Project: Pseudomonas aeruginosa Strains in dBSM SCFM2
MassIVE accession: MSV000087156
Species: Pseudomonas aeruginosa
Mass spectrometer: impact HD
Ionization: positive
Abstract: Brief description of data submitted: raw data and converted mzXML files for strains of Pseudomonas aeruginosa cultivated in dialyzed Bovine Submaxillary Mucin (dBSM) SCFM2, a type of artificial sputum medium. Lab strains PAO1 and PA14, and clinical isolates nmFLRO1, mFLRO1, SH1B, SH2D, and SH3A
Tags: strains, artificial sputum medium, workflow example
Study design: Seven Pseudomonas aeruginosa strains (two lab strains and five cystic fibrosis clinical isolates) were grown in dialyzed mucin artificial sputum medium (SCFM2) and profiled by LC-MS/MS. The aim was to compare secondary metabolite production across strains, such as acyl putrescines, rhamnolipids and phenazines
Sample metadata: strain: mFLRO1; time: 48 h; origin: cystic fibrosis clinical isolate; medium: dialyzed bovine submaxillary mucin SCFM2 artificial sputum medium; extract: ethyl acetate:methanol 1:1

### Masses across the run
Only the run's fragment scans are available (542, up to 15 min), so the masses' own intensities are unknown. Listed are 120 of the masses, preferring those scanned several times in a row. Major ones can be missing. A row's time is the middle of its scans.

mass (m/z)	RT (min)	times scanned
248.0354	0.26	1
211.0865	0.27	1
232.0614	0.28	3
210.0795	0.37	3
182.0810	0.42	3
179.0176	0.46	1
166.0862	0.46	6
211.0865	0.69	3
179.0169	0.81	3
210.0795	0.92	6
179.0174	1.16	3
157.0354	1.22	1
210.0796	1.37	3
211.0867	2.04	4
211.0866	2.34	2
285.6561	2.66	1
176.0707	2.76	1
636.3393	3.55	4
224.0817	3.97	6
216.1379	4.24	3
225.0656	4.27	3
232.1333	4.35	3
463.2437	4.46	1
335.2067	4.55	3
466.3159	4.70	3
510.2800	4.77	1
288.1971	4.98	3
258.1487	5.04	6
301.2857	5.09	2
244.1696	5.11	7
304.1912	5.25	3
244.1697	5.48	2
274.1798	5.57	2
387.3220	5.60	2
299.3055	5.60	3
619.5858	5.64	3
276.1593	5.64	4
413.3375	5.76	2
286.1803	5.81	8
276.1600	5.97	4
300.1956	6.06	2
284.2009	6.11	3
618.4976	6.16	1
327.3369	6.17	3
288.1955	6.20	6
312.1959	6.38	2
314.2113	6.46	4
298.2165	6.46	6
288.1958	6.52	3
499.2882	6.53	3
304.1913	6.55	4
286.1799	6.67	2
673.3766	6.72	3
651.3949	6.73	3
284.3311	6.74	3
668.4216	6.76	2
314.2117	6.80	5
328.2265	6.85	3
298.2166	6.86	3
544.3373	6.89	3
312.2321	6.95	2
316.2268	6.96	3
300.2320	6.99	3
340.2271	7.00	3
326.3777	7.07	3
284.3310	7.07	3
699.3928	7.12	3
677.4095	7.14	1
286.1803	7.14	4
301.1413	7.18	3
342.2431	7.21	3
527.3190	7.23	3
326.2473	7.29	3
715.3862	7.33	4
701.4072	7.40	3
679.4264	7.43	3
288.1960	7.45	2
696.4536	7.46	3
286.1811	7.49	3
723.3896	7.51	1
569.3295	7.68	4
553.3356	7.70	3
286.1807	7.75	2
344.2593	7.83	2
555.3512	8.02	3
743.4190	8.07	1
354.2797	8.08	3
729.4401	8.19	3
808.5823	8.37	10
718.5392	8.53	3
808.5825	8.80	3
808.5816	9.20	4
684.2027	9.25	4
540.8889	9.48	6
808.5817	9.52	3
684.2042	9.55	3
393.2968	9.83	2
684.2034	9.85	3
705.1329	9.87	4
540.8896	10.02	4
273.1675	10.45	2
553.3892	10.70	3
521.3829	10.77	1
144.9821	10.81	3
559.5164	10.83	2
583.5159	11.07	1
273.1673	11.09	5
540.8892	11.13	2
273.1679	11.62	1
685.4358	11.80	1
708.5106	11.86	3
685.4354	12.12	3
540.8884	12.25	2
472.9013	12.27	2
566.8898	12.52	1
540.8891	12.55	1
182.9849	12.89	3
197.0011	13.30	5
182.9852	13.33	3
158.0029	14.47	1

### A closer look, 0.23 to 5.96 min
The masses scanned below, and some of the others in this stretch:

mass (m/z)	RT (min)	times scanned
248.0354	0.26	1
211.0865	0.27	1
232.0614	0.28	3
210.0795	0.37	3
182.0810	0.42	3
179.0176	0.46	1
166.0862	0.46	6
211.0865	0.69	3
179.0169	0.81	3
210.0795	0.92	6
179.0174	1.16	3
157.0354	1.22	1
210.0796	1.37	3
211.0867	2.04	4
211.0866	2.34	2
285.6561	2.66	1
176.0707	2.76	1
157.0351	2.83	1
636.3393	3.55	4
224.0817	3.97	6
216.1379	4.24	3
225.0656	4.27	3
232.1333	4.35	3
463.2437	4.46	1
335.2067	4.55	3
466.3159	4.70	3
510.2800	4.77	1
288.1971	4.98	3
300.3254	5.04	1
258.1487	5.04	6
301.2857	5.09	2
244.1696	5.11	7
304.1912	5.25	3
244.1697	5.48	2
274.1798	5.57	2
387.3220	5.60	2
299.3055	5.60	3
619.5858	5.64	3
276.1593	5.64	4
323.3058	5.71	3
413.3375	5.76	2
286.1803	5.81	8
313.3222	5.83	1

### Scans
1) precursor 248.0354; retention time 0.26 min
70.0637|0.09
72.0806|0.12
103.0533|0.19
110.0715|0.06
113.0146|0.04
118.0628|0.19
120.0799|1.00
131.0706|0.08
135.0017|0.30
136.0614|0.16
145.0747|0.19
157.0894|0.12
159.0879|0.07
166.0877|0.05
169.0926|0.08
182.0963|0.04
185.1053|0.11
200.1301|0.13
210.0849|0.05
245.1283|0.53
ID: Formula: undetermined. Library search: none.

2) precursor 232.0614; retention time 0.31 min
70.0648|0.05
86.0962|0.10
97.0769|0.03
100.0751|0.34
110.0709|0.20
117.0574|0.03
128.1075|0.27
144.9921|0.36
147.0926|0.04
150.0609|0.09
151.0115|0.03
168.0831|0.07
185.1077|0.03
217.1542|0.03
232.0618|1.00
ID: Best structure, with high confidence: 3[N-Morpholino]propane sulfonic acid, O=S(=O)(O)CCCN1CCOCC1 (C7H15NO4S, [M+Na]+). Class: Oxazinanes.
Possible structures for C7H15NO4S [M+Na]+ (probability): 3[N-Morpholino]propane sulfonic acid, O=S(=O)(O)CCCN1CCOCC1: 0.94 | other: 0.06

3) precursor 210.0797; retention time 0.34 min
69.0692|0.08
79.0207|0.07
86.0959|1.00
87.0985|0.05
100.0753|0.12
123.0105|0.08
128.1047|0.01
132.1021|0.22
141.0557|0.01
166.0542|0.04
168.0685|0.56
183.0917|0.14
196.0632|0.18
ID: Neutral losses: C2H2O to 168.0685. Ion C7H16NO4S+, likely [M+H]+ of C7H15NO4S; structure open.
Possible structures for C7H15NO4S [M+H]+ (probability): 3[N-Morpholino]propane sulfonic acid, O=S(=O)(O)CCCN1CCOCC1: 0.19 | other: 0.81

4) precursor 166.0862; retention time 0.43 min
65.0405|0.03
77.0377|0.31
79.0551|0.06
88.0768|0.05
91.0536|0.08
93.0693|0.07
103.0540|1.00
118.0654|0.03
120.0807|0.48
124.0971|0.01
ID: Neutral formula C9H11NO2 ([M+H]+); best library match Phenylalanine, SMILES NC(Cc1ccccc1)C(=O)O.

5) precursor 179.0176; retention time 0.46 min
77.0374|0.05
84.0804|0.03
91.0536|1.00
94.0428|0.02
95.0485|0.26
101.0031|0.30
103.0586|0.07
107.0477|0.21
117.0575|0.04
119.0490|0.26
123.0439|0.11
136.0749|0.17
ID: Formula: undetermined. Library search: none.

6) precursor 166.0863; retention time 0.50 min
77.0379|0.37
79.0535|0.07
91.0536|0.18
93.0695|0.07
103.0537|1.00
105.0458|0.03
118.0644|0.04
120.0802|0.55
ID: C9H11NO2, seen as [M+H]+. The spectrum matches Phenylalanine, NC(Cc1ccccc1)C(=O)O (MSI level 2).

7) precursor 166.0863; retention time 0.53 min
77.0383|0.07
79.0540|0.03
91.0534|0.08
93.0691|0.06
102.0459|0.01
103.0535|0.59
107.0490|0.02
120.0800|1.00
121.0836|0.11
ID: Putatively Phenylalanine (C9H11NO2, [M+H]+): NC(Cc1ccccc1)C(=O)O

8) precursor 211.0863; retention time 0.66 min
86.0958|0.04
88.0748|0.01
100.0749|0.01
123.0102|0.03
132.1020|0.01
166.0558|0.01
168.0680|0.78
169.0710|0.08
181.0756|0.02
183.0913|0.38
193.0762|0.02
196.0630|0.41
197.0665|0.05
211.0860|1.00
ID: [M+H]+, C13H10N2O, Cn1c2cccc(=O)c-2nc2ccccc21, Pyocyanin [level 2]

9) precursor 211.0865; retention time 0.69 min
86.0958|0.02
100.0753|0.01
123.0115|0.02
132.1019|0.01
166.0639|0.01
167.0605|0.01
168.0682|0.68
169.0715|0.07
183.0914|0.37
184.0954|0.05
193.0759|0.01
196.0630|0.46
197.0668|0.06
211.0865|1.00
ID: Pyocyanin, C13H10N2O, [M+H]+, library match (level 2). SMILES Cn1c2cccc(=O)c-2nc2ccccc21

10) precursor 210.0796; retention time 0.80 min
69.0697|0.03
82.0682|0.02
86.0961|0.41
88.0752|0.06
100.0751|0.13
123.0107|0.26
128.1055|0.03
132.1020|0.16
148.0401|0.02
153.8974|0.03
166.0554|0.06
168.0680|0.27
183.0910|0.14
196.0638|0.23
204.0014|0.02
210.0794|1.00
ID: Ion C7H16NO4S+, likely [M+H]+ of C7H15NO4S; structure open.
Possible structures for C7H15NO4S [M+H]+ (probability): 3[N-Morpholino]propane sulfonic acid, O=S(=O)(O)CCCN1CCOCC1: 0.18 | other: 0.82

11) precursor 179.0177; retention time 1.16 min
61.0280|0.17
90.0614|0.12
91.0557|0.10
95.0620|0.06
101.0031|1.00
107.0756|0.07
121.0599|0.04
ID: Ion formula probably C4H12NaO2S2+. Another ion of the same compound would help confirm this.

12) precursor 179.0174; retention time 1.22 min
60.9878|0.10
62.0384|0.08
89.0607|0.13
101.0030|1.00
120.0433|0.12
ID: The ion is C4H12NaO2S2+. Another ion of the same compound would help confirm this.

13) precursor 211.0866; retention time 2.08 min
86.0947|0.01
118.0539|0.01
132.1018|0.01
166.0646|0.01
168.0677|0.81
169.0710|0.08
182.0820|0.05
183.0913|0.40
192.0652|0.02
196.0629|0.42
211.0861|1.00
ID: [M+H]+ of Pyocyanin (C13H10N2O); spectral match. Cn1c2cccc(=O)c-2nc2ccccc21

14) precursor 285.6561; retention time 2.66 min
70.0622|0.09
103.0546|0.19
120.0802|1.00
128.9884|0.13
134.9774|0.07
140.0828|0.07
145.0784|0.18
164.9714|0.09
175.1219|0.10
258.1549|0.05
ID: Formula: undetermined. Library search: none.

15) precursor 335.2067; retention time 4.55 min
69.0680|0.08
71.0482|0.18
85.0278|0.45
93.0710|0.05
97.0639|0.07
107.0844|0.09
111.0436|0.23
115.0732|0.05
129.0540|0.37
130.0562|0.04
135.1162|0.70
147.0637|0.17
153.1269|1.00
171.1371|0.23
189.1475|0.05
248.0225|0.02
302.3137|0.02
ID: Low-mass fragments fit 153.1269 C10H17O+, 135.1162 C10H15+, 129.0540 C6H9O3+, 111.0436 C6H7O2+, 85.0278 C4H5O2+. Ranked ion formulas (unconfirmed): C16H31O7+ 0.76. If right, neutral C16H30O7, [M+H]+. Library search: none. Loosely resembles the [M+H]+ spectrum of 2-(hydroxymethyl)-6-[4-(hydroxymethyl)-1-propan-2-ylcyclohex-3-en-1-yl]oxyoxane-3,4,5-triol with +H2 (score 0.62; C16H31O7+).

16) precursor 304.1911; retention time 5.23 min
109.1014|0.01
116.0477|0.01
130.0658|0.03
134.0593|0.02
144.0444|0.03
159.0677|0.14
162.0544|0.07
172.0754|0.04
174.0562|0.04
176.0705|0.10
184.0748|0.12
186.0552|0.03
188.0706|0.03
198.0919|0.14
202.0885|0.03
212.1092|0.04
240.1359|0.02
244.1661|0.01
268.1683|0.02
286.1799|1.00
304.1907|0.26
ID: Neutral losses: H2O to 286.1799. Ion formula probably C18H26NO3+.

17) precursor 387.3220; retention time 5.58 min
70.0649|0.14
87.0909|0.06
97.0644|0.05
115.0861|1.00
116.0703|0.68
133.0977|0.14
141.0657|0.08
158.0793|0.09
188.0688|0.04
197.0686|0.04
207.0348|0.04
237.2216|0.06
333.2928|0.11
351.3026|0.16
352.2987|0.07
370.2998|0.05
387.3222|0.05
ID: [M+H]+ of C21H42N2O4; a weak lead is 3-hydroxyhexadecanoyl ornithine, CCCCCCCCCCCCCC(O)CC(=O)NC(CCCN)C(=O)O or something close to it. Class: Carboxylic acids and derivatives.

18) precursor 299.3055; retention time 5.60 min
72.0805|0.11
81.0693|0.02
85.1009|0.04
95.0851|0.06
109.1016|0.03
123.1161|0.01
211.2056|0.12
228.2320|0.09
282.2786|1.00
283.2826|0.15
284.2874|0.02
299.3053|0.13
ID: Neutral losses: NH3 to 282.2786. [M+H]+ of C18H38N2O; a weak lead is N-(2-aminoethyl)hexadecanamide, CCCCCCCCCCCCCCCC(=O)NCCN or something close to it.

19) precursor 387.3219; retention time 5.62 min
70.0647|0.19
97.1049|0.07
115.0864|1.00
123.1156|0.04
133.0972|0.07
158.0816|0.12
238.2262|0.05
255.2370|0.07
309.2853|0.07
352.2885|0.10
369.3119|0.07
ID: [M+H]+ of C21H42N2O4; a weak lead is 3-hydroxyhexadecanoyl ornithine, CCCCCCCCCCCCCC(O)CC(=O)NC(CCCN)C(=O)O or something close to it.
Possible structures for C21H42N2O4 [M+H]+ (probability): 3-hydroxyhexadecanoyl ornithine, CCCCCCCCCCCCCC(O)CC(=O)NC(CCCN)C(=O)O: 0.21 | other: 0.79

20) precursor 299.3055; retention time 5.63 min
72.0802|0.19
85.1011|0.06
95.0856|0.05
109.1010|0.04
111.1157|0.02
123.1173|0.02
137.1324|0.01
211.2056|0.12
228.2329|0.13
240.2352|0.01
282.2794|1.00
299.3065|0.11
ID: Neutral losses: NH3 to 282.2794. Ion C18H39N2O+, likely [M+H]+ of C18H38N2O; structure open.

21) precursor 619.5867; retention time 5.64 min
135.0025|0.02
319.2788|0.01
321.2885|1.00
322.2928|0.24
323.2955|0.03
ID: Elutes with scan 18, and the two masses fit one molecule, C18H38N2O, as [M+H]+ there and [2M+Na]+ here. A weak lead: FA 14:0 amide of putrescine, C18H38N2O, [2M+Na]+. Another ion of the same compound would help confirm this.

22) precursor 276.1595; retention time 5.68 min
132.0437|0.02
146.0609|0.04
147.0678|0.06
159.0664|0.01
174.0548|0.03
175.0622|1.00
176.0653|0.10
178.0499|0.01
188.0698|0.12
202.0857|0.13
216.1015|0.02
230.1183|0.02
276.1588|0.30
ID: Ion C16H22NO3+, likely [M+H]+ of C16H21NO3; structure open.
Possible structures for C16H21NO3 [M+H]+ (probability): CCCCCCCc1c(O)c(O)c2ccccc2[n+]1[O-] (in silico): 0.10 | 3-hydroxy-2-(7-hydroxyheptyl)-1H-quinolin-4-one, OCCCCCCCc1nc2ccccc2c(O)c1O (in silico): 0.03 | other: 0.87

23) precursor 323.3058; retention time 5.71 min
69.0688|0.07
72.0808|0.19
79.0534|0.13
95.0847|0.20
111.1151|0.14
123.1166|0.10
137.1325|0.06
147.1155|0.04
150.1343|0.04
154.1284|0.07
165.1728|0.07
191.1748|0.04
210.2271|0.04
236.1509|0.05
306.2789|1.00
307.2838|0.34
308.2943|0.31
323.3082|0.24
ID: Neutral losses: NH3 to 306.2789. A weak lead: FA 16:2 amide of putrescine, C20H38N2O, [M+H]+.

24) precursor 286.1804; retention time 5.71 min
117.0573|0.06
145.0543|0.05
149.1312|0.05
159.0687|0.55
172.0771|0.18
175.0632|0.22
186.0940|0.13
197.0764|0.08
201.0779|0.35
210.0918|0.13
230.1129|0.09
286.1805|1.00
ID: Ion C18H24NO2+, likely [M+H]+ of C18H23NO2; structure open.

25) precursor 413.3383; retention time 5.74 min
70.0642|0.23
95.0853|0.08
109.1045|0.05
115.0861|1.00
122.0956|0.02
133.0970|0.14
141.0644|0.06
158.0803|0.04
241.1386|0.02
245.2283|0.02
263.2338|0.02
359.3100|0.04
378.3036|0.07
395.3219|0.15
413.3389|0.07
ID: Ion C23H45N2O4+, likely [M+H]+ of C23H44N2O4; structure open.

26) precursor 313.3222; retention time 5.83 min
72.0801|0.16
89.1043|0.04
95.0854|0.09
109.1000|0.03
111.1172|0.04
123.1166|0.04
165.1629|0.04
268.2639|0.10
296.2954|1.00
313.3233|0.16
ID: The ion is C19H41N2O+.

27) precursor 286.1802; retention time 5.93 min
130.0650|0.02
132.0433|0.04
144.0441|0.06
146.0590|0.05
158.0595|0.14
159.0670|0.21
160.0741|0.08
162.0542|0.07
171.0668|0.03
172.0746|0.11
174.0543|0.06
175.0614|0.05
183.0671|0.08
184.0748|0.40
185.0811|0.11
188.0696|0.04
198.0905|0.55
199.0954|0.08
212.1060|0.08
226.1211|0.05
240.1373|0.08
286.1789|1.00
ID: [M+H]+ of C18H23NO2; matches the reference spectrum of CCCCCC=CCc1c(C)c(O)c2ccccc2[n+]1[O-].

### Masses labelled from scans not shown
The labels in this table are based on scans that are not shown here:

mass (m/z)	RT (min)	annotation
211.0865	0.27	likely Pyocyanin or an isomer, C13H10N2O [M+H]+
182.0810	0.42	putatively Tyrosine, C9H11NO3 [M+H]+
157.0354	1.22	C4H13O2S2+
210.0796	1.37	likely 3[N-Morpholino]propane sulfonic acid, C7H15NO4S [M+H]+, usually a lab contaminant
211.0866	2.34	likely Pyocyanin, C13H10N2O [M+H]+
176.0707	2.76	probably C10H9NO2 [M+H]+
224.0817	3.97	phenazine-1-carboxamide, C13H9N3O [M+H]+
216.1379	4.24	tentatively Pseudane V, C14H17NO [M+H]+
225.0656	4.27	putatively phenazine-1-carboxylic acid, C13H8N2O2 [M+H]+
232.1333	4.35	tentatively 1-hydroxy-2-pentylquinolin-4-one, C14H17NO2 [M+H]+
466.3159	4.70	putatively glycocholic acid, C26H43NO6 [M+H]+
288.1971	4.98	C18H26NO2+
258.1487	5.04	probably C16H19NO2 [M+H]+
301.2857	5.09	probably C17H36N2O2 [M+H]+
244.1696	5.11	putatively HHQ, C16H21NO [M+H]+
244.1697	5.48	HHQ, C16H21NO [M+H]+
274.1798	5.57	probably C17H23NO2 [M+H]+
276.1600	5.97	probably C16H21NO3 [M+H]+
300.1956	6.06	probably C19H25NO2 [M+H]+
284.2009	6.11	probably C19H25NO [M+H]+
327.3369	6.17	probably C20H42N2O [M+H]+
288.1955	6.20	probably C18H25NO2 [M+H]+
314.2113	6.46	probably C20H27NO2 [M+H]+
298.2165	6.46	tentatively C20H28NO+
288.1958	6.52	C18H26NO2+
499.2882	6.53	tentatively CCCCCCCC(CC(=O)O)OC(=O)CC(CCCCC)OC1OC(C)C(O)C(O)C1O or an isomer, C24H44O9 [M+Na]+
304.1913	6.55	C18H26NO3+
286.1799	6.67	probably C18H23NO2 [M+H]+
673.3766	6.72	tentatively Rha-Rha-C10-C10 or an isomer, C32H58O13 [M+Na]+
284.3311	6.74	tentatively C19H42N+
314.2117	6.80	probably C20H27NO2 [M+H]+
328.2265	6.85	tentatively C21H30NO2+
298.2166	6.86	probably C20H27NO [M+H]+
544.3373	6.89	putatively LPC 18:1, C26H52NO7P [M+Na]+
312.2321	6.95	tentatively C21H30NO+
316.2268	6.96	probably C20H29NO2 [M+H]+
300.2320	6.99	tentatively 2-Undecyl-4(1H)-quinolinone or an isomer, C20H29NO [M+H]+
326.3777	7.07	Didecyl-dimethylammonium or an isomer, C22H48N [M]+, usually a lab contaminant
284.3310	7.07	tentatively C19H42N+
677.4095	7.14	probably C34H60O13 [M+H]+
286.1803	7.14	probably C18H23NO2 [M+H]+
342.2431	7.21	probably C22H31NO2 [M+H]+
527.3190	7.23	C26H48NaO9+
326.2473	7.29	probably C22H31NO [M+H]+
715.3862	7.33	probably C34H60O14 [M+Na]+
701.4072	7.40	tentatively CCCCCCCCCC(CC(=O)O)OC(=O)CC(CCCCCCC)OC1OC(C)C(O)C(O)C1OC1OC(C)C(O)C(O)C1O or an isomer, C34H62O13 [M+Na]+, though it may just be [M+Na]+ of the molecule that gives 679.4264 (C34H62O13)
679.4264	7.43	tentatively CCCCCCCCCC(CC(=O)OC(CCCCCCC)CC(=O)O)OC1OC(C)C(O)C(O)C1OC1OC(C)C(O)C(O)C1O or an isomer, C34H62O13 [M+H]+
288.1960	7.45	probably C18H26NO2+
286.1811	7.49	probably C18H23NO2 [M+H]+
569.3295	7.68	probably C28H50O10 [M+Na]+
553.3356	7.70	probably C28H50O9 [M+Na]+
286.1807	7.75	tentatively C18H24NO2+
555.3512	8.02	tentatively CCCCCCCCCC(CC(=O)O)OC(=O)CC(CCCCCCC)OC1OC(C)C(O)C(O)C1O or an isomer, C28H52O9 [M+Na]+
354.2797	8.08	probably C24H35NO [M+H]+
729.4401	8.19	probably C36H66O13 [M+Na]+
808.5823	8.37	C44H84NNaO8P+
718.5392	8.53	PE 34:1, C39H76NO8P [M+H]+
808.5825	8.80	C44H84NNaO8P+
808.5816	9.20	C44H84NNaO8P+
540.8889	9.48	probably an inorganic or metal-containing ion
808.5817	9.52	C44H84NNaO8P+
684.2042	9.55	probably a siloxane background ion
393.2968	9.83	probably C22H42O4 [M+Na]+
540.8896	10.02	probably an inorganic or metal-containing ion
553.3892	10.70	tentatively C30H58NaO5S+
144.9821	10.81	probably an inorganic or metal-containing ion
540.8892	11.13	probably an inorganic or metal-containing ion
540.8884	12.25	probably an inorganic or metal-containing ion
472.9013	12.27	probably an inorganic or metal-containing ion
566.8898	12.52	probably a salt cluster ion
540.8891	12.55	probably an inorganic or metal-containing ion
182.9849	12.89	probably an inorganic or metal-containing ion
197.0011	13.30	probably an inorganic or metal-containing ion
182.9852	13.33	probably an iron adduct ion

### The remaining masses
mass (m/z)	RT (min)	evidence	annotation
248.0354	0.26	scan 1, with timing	probably [M+K]+ of the molecule that gives 232.0614 (3[N-Morpholino]propane sulfonic acid), usually a lab contaminant
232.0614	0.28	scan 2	3[N-Morpholino]propane sulfonic acid, C7H15NO4S [M+Na]+, usually a lab contaminant
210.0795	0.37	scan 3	probably C7H15NO4S [M+H]+
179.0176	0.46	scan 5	unknown
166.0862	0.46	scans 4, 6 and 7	putatively Phenylalanine, C9H11NO2 [M+H]+
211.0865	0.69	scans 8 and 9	putatively Pyocyanin, C13H10N2O [M+H]+
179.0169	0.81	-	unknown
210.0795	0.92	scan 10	probably C7H15NO4S [M+H]+
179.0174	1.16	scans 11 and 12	tentatively C4H12NaO2S2+
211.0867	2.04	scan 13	putatively Pyocyanin, C13H10N2O [M+H]+
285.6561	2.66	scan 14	unknown
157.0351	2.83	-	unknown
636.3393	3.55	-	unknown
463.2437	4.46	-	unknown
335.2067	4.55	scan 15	unknown
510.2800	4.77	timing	probably [M+2Na-H]+ of the molecule that gives 466.3159 (putatively glycocholic acid)
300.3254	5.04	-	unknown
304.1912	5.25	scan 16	tentatively C18H26NO3+
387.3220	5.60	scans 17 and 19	tentatively 3-hydroxyhexadecanoyl ornithine or an isomer, C21H42N2O4 [M+H]+
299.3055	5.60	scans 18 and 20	tentatively N-(2-aminoethyl)hexadecanamide or an isomer, C18H38N2O [M+H]+, usually a lab contaminant
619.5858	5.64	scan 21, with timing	probably [2M+Na]+ of the molecule that gives 299.3055 (tentatively N-(2-aminoethyl)hexadecanamide or an isomer), usually a lab contaminant
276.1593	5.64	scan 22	probably C16H21NO3 [M+H]+
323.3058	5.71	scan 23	tentatively FA 16:2 amide of putrescine, C20H38N2O [M+H]+
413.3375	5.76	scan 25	probably C23H44N2O4 [M+H]+
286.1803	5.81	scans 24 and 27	putatively CCCCCC=CCc1c(C)c(O)c2ccccc2[n+]1[O-], C18H23NO2 [M+H]+
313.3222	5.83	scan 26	C19H41N2O+
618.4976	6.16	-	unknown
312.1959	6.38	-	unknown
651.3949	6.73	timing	probably [M+H]+ of the molecule that gives 673.3766 (tentatively Rha-Rha-C10-C10 or an isomer)
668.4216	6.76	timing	probably [M+NH4]+ of the molecule that gives 673.3766 (tentatively Rha-Rha-C10-C10 or an isomer)
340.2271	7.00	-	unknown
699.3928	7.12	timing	probably [M+Na]+ of the molecule that gives 677.4095 (C34H60O13)
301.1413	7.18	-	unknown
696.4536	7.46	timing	probably [M+NH4]+ of the molecule that gives 679.4264 (C34H62O13)
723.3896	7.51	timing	probably [M+2Na-H]+ of the molecule that gives 679.4264 (C34H62O13)
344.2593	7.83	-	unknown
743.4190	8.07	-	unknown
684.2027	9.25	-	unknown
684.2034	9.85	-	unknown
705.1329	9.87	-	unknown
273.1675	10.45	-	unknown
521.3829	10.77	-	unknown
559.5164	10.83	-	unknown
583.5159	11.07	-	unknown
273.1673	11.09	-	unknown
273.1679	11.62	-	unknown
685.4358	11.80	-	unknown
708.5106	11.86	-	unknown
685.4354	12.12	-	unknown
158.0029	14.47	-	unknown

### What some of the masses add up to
- At 0.28 min, 2 masses probably come from one molecule, 3[N-Morpholino]propane sulfonic acid (C7H15NO4S), usually a lab contaminant: 232.0614 [M+Na]+ and 248.0354 [M+K]+.
- At 4.70 min, 2 masses probably come from one molecule, putatively glycocholic acid (C26H43NO6): 466.3159 [M+H]+ and 510.2800 [M+2Na-H]+.
- At 5.60 min, 2 masses probably come from one molecule, tentatively N-(2-aminoethyl)hexadecanamide or an isomer (C18H38N2O), usually a lab contaminant: 299.3055 [M+H]+ and 619.5858 [2M+Na]+.
- At 6.72 min, 3 masses probably come from one molecule, tentatively Rha-Rha-C10-C10 or an isomer (C32H58O13): 673.3766 [M+Na]+, 651.3949 [M+H]+ and 668.4216 [M+NH4]+.
- At 7.14 min, 2 masses probably come from one molecule, C34H60O13: 677.4095 [M+H]+ and 699.3928 [M+Na]+.
- At 7.43 min, 3 masses probably come from one molecule, tentatively CCCCCCCCCC(CC(=O)OC(CCCCCCC)CC(=O)O)OC1OC(C)C(O)C(O)C1OC1OC(C)C(O)C(O)C1O or an isomer (C34H62O13): 679.4264 [M+H]+, 696.4536 [M+NH4]+ and 723.3896 [M+2Na-H]+.